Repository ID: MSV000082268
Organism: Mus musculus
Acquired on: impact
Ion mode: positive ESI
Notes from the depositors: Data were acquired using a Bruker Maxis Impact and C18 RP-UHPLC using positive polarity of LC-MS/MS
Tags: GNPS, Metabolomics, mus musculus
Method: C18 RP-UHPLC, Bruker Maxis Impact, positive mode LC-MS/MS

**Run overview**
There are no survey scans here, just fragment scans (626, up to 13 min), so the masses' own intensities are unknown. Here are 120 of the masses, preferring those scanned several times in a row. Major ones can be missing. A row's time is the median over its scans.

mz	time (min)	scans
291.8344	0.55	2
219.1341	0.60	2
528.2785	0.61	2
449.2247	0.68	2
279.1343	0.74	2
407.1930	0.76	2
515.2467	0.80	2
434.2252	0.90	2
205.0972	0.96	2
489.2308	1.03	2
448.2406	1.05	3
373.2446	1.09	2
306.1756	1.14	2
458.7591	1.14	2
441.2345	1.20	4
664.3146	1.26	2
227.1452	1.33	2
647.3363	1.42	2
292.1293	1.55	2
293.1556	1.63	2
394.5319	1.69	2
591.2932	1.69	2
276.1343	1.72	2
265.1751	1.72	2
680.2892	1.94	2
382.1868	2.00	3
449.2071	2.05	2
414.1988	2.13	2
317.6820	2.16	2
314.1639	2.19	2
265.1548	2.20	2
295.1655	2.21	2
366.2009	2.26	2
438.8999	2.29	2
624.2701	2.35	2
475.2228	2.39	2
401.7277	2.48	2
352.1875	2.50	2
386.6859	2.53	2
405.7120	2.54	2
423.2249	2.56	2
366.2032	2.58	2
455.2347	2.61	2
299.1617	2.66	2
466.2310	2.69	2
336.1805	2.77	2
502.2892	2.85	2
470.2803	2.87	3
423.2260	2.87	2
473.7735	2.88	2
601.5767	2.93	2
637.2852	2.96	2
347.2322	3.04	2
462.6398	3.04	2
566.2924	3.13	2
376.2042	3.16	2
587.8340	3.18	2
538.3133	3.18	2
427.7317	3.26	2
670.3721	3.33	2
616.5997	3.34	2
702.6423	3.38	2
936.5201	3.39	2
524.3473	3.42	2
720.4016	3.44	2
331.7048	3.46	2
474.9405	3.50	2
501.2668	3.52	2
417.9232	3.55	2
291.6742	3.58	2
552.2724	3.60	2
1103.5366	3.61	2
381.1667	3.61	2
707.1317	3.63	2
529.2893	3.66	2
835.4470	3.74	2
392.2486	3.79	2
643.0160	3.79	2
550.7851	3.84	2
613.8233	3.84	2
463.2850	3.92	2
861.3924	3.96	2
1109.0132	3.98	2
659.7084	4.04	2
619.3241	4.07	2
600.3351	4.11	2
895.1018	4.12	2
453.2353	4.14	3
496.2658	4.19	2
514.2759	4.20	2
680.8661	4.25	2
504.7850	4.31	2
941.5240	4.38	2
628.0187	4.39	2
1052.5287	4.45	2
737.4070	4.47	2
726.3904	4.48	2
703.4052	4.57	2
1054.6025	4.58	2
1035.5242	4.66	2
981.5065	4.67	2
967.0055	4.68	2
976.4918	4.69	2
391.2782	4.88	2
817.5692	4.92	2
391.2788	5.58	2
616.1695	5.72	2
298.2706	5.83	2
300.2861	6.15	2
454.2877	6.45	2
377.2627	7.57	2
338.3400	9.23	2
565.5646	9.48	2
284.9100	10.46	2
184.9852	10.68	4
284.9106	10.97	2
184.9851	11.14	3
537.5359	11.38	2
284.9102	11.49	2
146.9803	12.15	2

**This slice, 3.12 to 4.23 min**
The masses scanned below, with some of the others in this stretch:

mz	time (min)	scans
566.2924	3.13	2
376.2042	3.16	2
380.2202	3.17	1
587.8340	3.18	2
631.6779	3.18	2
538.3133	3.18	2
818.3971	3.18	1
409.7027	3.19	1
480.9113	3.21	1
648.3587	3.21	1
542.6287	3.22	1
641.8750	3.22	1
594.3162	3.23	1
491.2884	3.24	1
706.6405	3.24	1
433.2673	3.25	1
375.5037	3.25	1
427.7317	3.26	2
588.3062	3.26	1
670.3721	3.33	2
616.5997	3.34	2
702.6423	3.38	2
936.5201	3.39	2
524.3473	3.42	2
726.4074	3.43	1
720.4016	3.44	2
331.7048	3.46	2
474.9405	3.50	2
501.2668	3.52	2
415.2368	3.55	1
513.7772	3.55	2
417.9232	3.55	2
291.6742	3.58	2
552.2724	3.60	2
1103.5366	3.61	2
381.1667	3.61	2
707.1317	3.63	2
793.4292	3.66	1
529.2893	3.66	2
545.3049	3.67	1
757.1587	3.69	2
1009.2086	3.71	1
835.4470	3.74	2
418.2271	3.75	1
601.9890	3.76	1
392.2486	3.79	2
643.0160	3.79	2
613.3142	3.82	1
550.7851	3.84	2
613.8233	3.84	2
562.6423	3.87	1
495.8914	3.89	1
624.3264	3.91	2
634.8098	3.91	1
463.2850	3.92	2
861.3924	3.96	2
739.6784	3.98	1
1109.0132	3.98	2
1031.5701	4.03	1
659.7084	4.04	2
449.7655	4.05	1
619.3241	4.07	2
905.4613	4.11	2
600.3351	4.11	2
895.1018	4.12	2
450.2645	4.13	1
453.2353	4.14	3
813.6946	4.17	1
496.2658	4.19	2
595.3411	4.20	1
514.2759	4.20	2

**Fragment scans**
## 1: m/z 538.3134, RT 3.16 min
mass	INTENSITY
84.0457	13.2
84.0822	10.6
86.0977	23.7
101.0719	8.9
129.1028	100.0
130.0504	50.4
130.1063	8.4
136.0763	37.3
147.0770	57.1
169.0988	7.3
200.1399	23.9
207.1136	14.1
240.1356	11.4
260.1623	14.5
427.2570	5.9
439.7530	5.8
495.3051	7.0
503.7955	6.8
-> Small ions: 147.0770 C5H11N2O3+, 136.0763 C8H10NO+, 130.0504 C5H8NO3+. Possible markers: 136.0763 (tyrosine immonium). No confident formula. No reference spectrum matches.

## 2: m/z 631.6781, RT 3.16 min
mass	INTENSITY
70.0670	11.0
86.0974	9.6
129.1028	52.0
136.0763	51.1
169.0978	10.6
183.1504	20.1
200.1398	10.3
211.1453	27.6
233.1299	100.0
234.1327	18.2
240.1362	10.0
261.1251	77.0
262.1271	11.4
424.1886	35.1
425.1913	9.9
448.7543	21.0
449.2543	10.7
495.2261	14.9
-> Small ions: 136.0763 C8H10NO+. Possible markers: 136.0763 (tyrosine immonium). No confident formula. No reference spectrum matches.

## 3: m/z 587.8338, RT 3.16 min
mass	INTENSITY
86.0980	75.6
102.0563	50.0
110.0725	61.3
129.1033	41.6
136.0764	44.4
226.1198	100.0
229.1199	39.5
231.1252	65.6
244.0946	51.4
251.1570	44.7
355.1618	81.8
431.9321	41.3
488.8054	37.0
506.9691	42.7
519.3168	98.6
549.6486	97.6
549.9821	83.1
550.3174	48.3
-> Small ions: 136.0764 C8H10NO+. Possible markers: 136.0764 (tyrosine immonium). No confident formula. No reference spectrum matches.

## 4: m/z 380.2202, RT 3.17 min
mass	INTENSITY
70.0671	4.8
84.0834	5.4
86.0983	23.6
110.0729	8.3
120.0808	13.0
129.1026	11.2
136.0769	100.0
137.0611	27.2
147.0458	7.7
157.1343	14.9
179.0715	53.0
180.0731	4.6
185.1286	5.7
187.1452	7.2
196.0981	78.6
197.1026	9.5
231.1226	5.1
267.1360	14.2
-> Best ion formula, uncertain: C19H30N3O5+. A better scan would help confirm this. Estimated probability 0.62.
Assigned peaks: 136.0769 C8H10NO+ | 157.1343 C8H17N2O+ | 179.0715 C10H11O3+ | 185.1286 C9H17N2O2+ (loss of C10H13NO3) | 187.1452 C9H19N2O2+ (loss of C10H11NO3) | 196.0981 C10H14NO3+ (loss of C9H16N2O2) | 231.1226 C11H19O5+ (loss of C8H11N3) | 267.1360 C16H17N3O+•

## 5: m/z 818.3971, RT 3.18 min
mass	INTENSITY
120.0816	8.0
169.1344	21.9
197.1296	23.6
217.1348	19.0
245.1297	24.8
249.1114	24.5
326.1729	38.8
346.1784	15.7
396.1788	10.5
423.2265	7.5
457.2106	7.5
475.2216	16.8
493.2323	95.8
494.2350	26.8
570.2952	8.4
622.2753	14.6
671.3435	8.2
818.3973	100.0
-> Likely formula C38H55N7O13 ([M+H]+, ion C38H56N7O13+). Estimated probability 0.81.
Candidates for C38H55N7O13 [M+H]+, with the chance of each: CC(C)C(NC(=O)C1CCCN1)C(=O)NC(CCC(=O)O)C(=O)N1CCCC1C(=O)NC(Cc1ccccc1)C(=O)NC(C(=O)NC(CCC(=O)O)C(=O)O)C(C)O (in silico) (18%) | other (82%)
Assigned peaks: 169.1344 C9H17N2O+ | 197.1296 C10H17N2O2+ | 217.1348 C13H17N2O+ | 245.1297 C14H17N2O2+ | 346.1784 C19H20N7+ | 570.2952 C29H40N5O7+ | 818.3973 C38H56N7O13+ (precursor)

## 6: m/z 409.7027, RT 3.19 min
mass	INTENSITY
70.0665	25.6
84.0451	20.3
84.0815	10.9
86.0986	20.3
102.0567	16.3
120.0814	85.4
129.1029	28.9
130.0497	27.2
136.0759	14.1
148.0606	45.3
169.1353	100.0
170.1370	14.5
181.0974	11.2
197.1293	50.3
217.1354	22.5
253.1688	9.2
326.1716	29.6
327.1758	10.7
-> Small ions: 136.0759 C8H10NO+, 130.0497 C5H8NO3+, 84.0815 C5H10N+, 84.0451 C4H6NO+. Possible markers: 84.0451 (glutamate or glutamine fragment). No confident formula. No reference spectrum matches.

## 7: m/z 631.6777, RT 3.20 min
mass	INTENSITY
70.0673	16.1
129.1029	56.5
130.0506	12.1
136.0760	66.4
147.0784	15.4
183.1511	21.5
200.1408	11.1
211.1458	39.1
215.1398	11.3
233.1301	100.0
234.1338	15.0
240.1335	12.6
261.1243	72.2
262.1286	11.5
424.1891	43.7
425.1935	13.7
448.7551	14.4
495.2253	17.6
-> Small ions: 136.0760 C8H10NO+, 130.0506 C5H8NO3+. Possible markers: 136.0760 (tyrosine immonium). No confident formula. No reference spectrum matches.

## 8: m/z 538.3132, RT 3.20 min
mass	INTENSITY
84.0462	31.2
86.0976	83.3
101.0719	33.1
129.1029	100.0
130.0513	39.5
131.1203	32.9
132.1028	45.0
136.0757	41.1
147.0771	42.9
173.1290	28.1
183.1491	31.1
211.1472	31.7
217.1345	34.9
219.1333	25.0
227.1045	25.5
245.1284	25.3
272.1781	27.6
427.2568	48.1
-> Small ions: 132.1028 C6H14NO2+, 101.0719 C4H9N2O+. No confident formula. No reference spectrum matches.

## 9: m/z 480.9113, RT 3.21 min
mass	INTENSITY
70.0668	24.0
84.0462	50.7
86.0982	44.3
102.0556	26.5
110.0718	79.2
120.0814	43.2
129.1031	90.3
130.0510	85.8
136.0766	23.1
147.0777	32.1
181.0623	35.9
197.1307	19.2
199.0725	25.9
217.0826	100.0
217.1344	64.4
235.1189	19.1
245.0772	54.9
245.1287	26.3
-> Small ions: 136.0766 C8H10NO+, 102.0556 C4H8NO2+. Possible markers: 136.0766 (tyrosine immonium). No confident formula. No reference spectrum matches.

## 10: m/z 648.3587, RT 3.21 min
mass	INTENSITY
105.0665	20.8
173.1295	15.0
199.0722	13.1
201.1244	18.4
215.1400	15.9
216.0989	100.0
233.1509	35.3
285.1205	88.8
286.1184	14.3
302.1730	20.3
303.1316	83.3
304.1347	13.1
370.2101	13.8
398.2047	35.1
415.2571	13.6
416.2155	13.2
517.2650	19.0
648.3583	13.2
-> Likely formula C27H49N7O11 ([M+H]+, ion C27H50N7O11+). Estimated probability 0.80.
Assigned peaks: 105.0665 C3H9N2O2+ | 173.1295 C8H17N2O2+ | 201.1244 C9H17N2O3+ | 215.1400 C10H19N2O3+ | 285.1205 C11H17N4O5+ | 286.1184 C15H16N3O3+ | 302.1730 C14H20N7O+ | 370.2101 C16H28N5O5+ | 416.2155 C17H30N5O7+ | 648.3583 C27H50N7O11+ (precursor)

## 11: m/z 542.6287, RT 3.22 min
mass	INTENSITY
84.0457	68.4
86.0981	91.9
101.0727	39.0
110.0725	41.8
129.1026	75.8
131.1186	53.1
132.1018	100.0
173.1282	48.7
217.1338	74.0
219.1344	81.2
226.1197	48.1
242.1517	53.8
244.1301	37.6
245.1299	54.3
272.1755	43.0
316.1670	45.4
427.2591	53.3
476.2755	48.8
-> Small ions: 131.1186 C6H15N2O+. No confident formula. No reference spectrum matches.

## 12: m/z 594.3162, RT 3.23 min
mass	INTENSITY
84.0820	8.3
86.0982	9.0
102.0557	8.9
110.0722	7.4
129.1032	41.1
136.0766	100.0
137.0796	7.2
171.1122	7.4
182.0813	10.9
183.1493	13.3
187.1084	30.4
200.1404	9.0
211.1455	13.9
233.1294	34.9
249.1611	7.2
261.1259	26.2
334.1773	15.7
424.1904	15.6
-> Best ion formula, uncertain: C28H44N5O9+. A better scan would help confirm this. Estimated probability 0.70.
Assigned peaks: 102.0557 C4H8NO2+ | 110.0722 C5H8N3+ | 136.0766 C8H10NO+ | 171.1122 C8H15N2O2+ | 182.0813 C9H12NO3+ | 183.1493 C10H19N2O+ | 187.1084 C8H15N2O3+ | 200.1404 C9H18N3O2+ | 211.1455 C11H19N2O2+ | 233.1294 C13H17N2O2+ | 249.1611 C14H21N2O2+ | 261.1259 C17H15N3+• | 334.1773 C17H24N3O4+ | 424.1904 C25H28O6+•

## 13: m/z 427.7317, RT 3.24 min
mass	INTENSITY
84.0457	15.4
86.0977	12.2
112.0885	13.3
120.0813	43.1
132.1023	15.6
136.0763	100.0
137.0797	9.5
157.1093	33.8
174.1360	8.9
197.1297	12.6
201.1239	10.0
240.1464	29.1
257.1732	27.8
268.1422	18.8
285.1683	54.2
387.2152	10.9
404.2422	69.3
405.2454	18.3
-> Small ions: 136.0763 C8H10NO+, 132.1023 C6H14NO2+. Possible markers: 136.0763 (tyrosine immonium). No confident formula. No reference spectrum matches.

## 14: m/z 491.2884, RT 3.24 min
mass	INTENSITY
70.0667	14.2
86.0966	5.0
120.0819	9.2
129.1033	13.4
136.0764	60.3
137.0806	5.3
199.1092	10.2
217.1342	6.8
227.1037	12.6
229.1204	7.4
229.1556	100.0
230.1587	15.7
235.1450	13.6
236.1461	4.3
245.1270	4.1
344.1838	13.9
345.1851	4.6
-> Likely formula C25H38N4O6 ([M+H]+, ion C25H39N4O6+). Estimated probability 0.79.
Candidates for C25H38N4O6 [M+H]+, with the chance of each: tyrosyl-l-valyl-l-prolyl-l-leucine, CC(C)CC(NC(=O)C1CCCN1C(=O)C(NC(=O)C(N)Cc1ccc(O)cc1)C(C)C)C(=O)O (10%) | other (90%)
Assigned peaks: 86.0966 C5H12N+ | 136.0764 C8H10NO+ | 217.1342 C13H17N2O+ | 227.1037 C10H15N2O4+ | 229.1556 C11H21N2O3+ | 235.1450 C13H19N2O2+ | 344.1838 C15H26N3O6+ (loss of C10H13N)

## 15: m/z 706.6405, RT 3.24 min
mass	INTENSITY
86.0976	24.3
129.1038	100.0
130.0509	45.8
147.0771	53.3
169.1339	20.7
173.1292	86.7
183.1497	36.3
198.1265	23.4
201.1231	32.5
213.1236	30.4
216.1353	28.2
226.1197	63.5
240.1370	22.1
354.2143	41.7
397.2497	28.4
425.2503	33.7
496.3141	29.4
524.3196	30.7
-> Small ions: 169.1339 C9H17N2O+. No confident formula. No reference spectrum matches.

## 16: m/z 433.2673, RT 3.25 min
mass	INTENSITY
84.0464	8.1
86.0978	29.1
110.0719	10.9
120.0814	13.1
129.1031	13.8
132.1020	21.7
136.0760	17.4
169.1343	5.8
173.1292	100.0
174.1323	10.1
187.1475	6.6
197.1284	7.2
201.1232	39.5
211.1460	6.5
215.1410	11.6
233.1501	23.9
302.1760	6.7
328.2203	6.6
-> Likely formula C19H36N4O7 ([M+H]+, ion C19H37N4O7+). A better scan would help confirm this. Estimated probability 0.74.
Assigned peaks: 110.0719 C5H8N3+ | 132.1020 C6H14NO2+ | 136.0760 C8H10NO+ | 169.1343 C9H17N2O+ | 173.1292 C8H17N2O2+ | 187.1475 C14H19+ | 197.1284 C10H17N2O2+ | 201.1232 C9H17N2O3+ | 215.1410 C13H17N3+• | 233.1501 C10H21N2O4+ | 302.1760 C18H24NO3+

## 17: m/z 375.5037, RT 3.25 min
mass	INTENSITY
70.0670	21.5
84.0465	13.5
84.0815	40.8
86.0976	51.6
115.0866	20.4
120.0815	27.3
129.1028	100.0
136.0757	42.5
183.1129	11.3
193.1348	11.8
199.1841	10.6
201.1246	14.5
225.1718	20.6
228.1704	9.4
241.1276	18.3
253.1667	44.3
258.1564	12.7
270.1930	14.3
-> Small ions: 115.0866 C5H11N2O+, 84.0815 C5H10N+. Possible markers: 84.0815 (lysine or pipecolate immonium). No confident formula. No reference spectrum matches.

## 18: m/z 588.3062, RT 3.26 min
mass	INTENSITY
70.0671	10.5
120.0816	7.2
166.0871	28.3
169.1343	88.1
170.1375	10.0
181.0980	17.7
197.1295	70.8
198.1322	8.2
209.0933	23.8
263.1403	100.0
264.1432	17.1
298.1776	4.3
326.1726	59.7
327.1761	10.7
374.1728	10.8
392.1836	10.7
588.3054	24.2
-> Likely CC(C)C(NC(=O)C1CCCN1)C(=O)NC(CCC(=O)O)C(=O)N1CCCC1C(=O)NC(Cc1ccccc1)C(=O)O or a close isomer (C29H41N5O8, [M+H]+). Estimated probability 0.80. Class: Polypeptides.
Assigned peaks: 166.0871 C9H12NO2+ | 169.1343 C9H17N2O+ | 181.0980 C9H13N2O2+ | 197.1295 C10H17N2O2+ | 209.0933 C10H13N2O3+ | 263.1403 C14H19N2O3+ | 298.1776 C14H24N3O4+ | 326.1726 C15H24N3O5+ | 588.3054 C29H42N5O8+ (precursor)

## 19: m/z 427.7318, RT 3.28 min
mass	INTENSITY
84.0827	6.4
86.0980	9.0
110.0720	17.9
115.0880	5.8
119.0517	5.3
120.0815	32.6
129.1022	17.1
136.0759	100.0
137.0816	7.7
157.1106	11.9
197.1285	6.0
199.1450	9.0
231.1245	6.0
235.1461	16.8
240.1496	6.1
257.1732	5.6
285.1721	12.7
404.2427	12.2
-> Small ions: 136.0759 C8H10NO+. Possible markers: 136.0759 (tyrosine immonium). No confident formula. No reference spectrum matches.

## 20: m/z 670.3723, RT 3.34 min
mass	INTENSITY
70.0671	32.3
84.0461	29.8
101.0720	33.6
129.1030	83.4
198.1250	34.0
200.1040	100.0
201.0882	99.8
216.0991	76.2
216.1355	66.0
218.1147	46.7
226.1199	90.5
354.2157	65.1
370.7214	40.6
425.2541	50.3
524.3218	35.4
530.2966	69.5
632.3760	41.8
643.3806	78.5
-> Best ion formula, uncertain: C30H50N7O10+. The selected precursor is its M+2 isotope peak. Estimated probability 0.55.

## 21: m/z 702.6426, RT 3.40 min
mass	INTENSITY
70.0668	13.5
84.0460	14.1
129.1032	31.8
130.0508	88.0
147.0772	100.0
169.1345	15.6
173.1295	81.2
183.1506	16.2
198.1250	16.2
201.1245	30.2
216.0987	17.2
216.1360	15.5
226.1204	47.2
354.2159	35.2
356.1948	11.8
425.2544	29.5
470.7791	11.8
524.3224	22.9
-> Small ions: 169.1345 C9H17N2O+, 130.0508 C5H8NO3+. No confident formula. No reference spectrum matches.

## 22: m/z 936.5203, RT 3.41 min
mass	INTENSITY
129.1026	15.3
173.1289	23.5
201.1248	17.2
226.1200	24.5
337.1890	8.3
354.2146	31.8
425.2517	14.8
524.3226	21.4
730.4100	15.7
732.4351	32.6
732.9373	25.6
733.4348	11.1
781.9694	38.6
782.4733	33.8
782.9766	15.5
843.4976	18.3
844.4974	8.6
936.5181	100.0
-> Small ions: 173.1289 C8H17N2O2+. No confident formula. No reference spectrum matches.

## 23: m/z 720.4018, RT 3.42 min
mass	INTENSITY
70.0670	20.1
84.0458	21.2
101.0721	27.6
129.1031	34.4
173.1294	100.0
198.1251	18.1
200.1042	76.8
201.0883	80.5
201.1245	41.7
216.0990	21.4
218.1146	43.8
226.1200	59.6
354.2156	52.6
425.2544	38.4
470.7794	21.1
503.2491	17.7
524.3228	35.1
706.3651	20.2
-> No confident formula. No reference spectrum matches.

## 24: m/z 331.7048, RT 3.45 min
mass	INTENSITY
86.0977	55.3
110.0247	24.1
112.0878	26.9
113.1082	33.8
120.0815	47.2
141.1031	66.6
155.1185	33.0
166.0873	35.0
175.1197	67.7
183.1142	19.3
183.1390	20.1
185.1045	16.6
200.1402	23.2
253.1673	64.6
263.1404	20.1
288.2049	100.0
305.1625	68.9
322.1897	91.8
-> Small ions: 113.1082 C6H13N2+. No confident formula. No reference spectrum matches.

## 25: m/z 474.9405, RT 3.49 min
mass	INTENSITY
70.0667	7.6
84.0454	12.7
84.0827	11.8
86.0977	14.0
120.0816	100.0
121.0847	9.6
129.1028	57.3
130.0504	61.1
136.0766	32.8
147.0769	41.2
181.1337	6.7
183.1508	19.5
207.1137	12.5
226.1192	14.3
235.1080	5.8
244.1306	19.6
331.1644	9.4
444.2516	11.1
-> Small ions: 147.0769 C5H11N2O3+, 136.0766 C8H10NO+, 130.0504 C5H8NO3+. Possible markers: 136.0766 (tyrosine immonium). No confident formula. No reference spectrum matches.

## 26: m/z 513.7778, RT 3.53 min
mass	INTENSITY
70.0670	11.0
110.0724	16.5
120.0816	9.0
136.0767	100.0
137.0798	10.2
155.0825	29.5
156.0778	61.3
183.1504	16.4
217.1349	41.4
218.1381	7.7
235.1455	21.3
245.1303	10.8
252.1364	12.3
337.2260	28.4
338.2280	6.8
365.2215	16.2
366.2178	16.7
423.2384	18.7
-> No confident formula. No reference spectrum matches.

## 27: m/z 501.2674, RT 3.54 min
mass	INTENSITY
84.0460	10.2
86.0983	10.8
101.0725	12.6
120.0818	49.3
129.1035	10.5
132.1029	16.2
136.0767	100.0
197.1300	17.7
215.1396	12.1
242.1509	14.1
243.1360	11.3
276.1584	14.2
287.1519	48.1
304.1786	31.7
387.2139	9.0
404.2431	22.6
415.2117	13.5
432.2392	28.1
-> Small ions: 136.0767 C8H10NO+, 132.1029 C6H14NO2+. Possible markers: 136.0767 (tyrosine immonium). No confident formula. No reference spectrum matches.

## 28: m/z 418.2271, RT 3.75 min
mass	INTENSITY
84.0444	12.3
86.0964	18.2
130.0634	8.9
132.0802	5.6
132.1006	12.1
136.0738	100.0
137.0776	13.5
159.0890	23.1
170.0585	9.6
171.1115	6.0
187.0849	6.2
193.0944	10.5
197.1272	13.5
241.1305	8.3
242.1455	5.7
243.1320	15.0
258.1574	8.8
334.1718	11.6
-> Small ions: 132.0802 C9H10N+, 86.0964 C5H12N+, 84.0444 C4H6NO+. Possible markers: 86.0964 (leucine or isoleucine immonium). No confident formula. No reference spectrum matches.

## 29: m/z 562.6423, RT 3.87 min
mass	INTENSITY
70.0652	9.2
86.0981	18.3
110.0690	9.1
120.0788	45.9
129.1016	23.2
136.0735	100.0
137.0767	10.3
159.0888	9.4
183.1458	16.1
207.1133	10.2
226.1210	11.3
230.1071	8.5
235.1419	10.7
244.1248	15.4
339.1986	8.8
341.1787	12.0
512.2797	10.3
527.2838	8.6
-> Small ions: 70.0652 C4H8N+. No confident formula. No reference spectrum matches.

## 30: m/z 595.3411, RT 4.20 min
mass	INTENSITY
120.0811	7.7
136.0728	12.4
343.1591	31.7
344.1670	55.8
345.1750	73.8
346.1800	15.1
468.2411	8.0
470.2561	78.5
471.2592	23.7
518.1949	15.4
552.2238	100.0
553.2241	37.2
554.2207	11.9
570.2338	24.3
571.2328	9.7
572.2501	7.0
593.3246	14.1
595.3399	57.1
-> Best ion formula, uncertain: C33H45N4O6+. The selected precursor is its M+2 isotope peak.

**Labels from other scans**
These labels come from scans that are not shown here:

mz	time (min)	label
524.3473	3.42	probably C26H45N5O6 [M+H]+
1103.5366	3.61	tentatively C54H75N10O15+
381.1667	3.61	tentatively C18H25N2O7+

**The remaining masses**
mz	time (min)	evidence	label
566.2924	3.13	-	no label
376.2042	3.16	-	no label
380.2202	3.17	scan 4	tentatively C19H30N3O5+
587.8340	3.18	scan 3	no label
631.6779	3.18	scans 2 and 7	no label
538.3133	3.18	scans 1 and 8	no label
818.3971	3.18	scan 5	probably C38H55N7O13 [M+H]+
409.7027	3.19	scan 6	no label
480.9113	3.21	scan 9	no label
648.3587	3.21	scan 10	probably C27H49N7O11 [M+H]+
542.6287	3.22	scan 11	no label
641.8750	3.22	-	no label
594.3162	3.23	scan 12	tentatively C28H44N5O9+
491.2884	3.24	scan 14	probably C25H38N4O6 [M+H]+
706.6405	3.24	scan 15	no label
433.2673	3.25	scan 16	probably C19H36N4O7 [M+H]+
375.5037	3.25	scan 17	no label
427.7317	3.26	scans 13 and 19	no label
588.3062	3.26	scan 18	likely CC(C)C(NC(=O)C1CCCN1)C(=O)NC(CCC(=O)O)C(=O)N1CCCC1C(=O)NC(Cc1ccccc1)C(=O)O or an isomer, C29H41N5O8 [M+H]+
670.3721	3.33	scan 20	perhaps an isotope peak of C30H50N7O10+
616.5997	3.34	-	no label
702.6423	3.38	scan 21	no label
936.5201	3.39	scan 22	no label
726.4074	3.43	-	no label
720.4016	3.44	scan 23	no label
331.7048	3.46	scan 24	no label
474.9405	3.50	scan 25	no label
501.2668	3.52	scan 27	no label
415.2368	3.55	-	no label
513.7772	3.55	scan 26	no label
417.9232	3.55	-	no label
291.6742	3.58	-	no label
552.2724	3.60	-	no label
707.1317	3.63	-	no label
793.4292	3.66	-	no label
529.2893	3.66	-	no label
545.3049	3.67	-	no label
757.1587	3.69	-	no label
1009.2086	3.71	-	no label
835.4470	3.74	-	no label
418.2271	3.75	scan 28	no label
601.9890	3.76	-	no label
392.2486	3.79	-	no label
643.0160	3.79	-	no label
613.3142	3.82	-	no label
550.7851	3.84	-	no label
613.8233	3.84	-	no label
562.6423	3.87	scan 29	no label
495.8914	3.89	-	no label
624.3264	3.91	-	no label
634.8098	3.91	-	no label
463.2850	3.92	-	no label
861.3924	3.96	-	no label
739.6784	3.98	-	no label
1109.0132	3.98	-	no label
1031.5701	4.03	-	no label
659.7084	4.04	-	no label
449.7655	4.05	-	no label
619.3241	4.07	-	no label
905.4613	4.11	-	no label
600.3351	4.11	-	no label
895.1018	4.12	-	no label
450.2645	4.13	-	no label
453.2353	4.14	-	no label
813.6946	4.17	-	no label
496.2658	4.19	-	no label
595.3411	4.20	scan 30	perhaps an isotope peak of C33H45N4O6+
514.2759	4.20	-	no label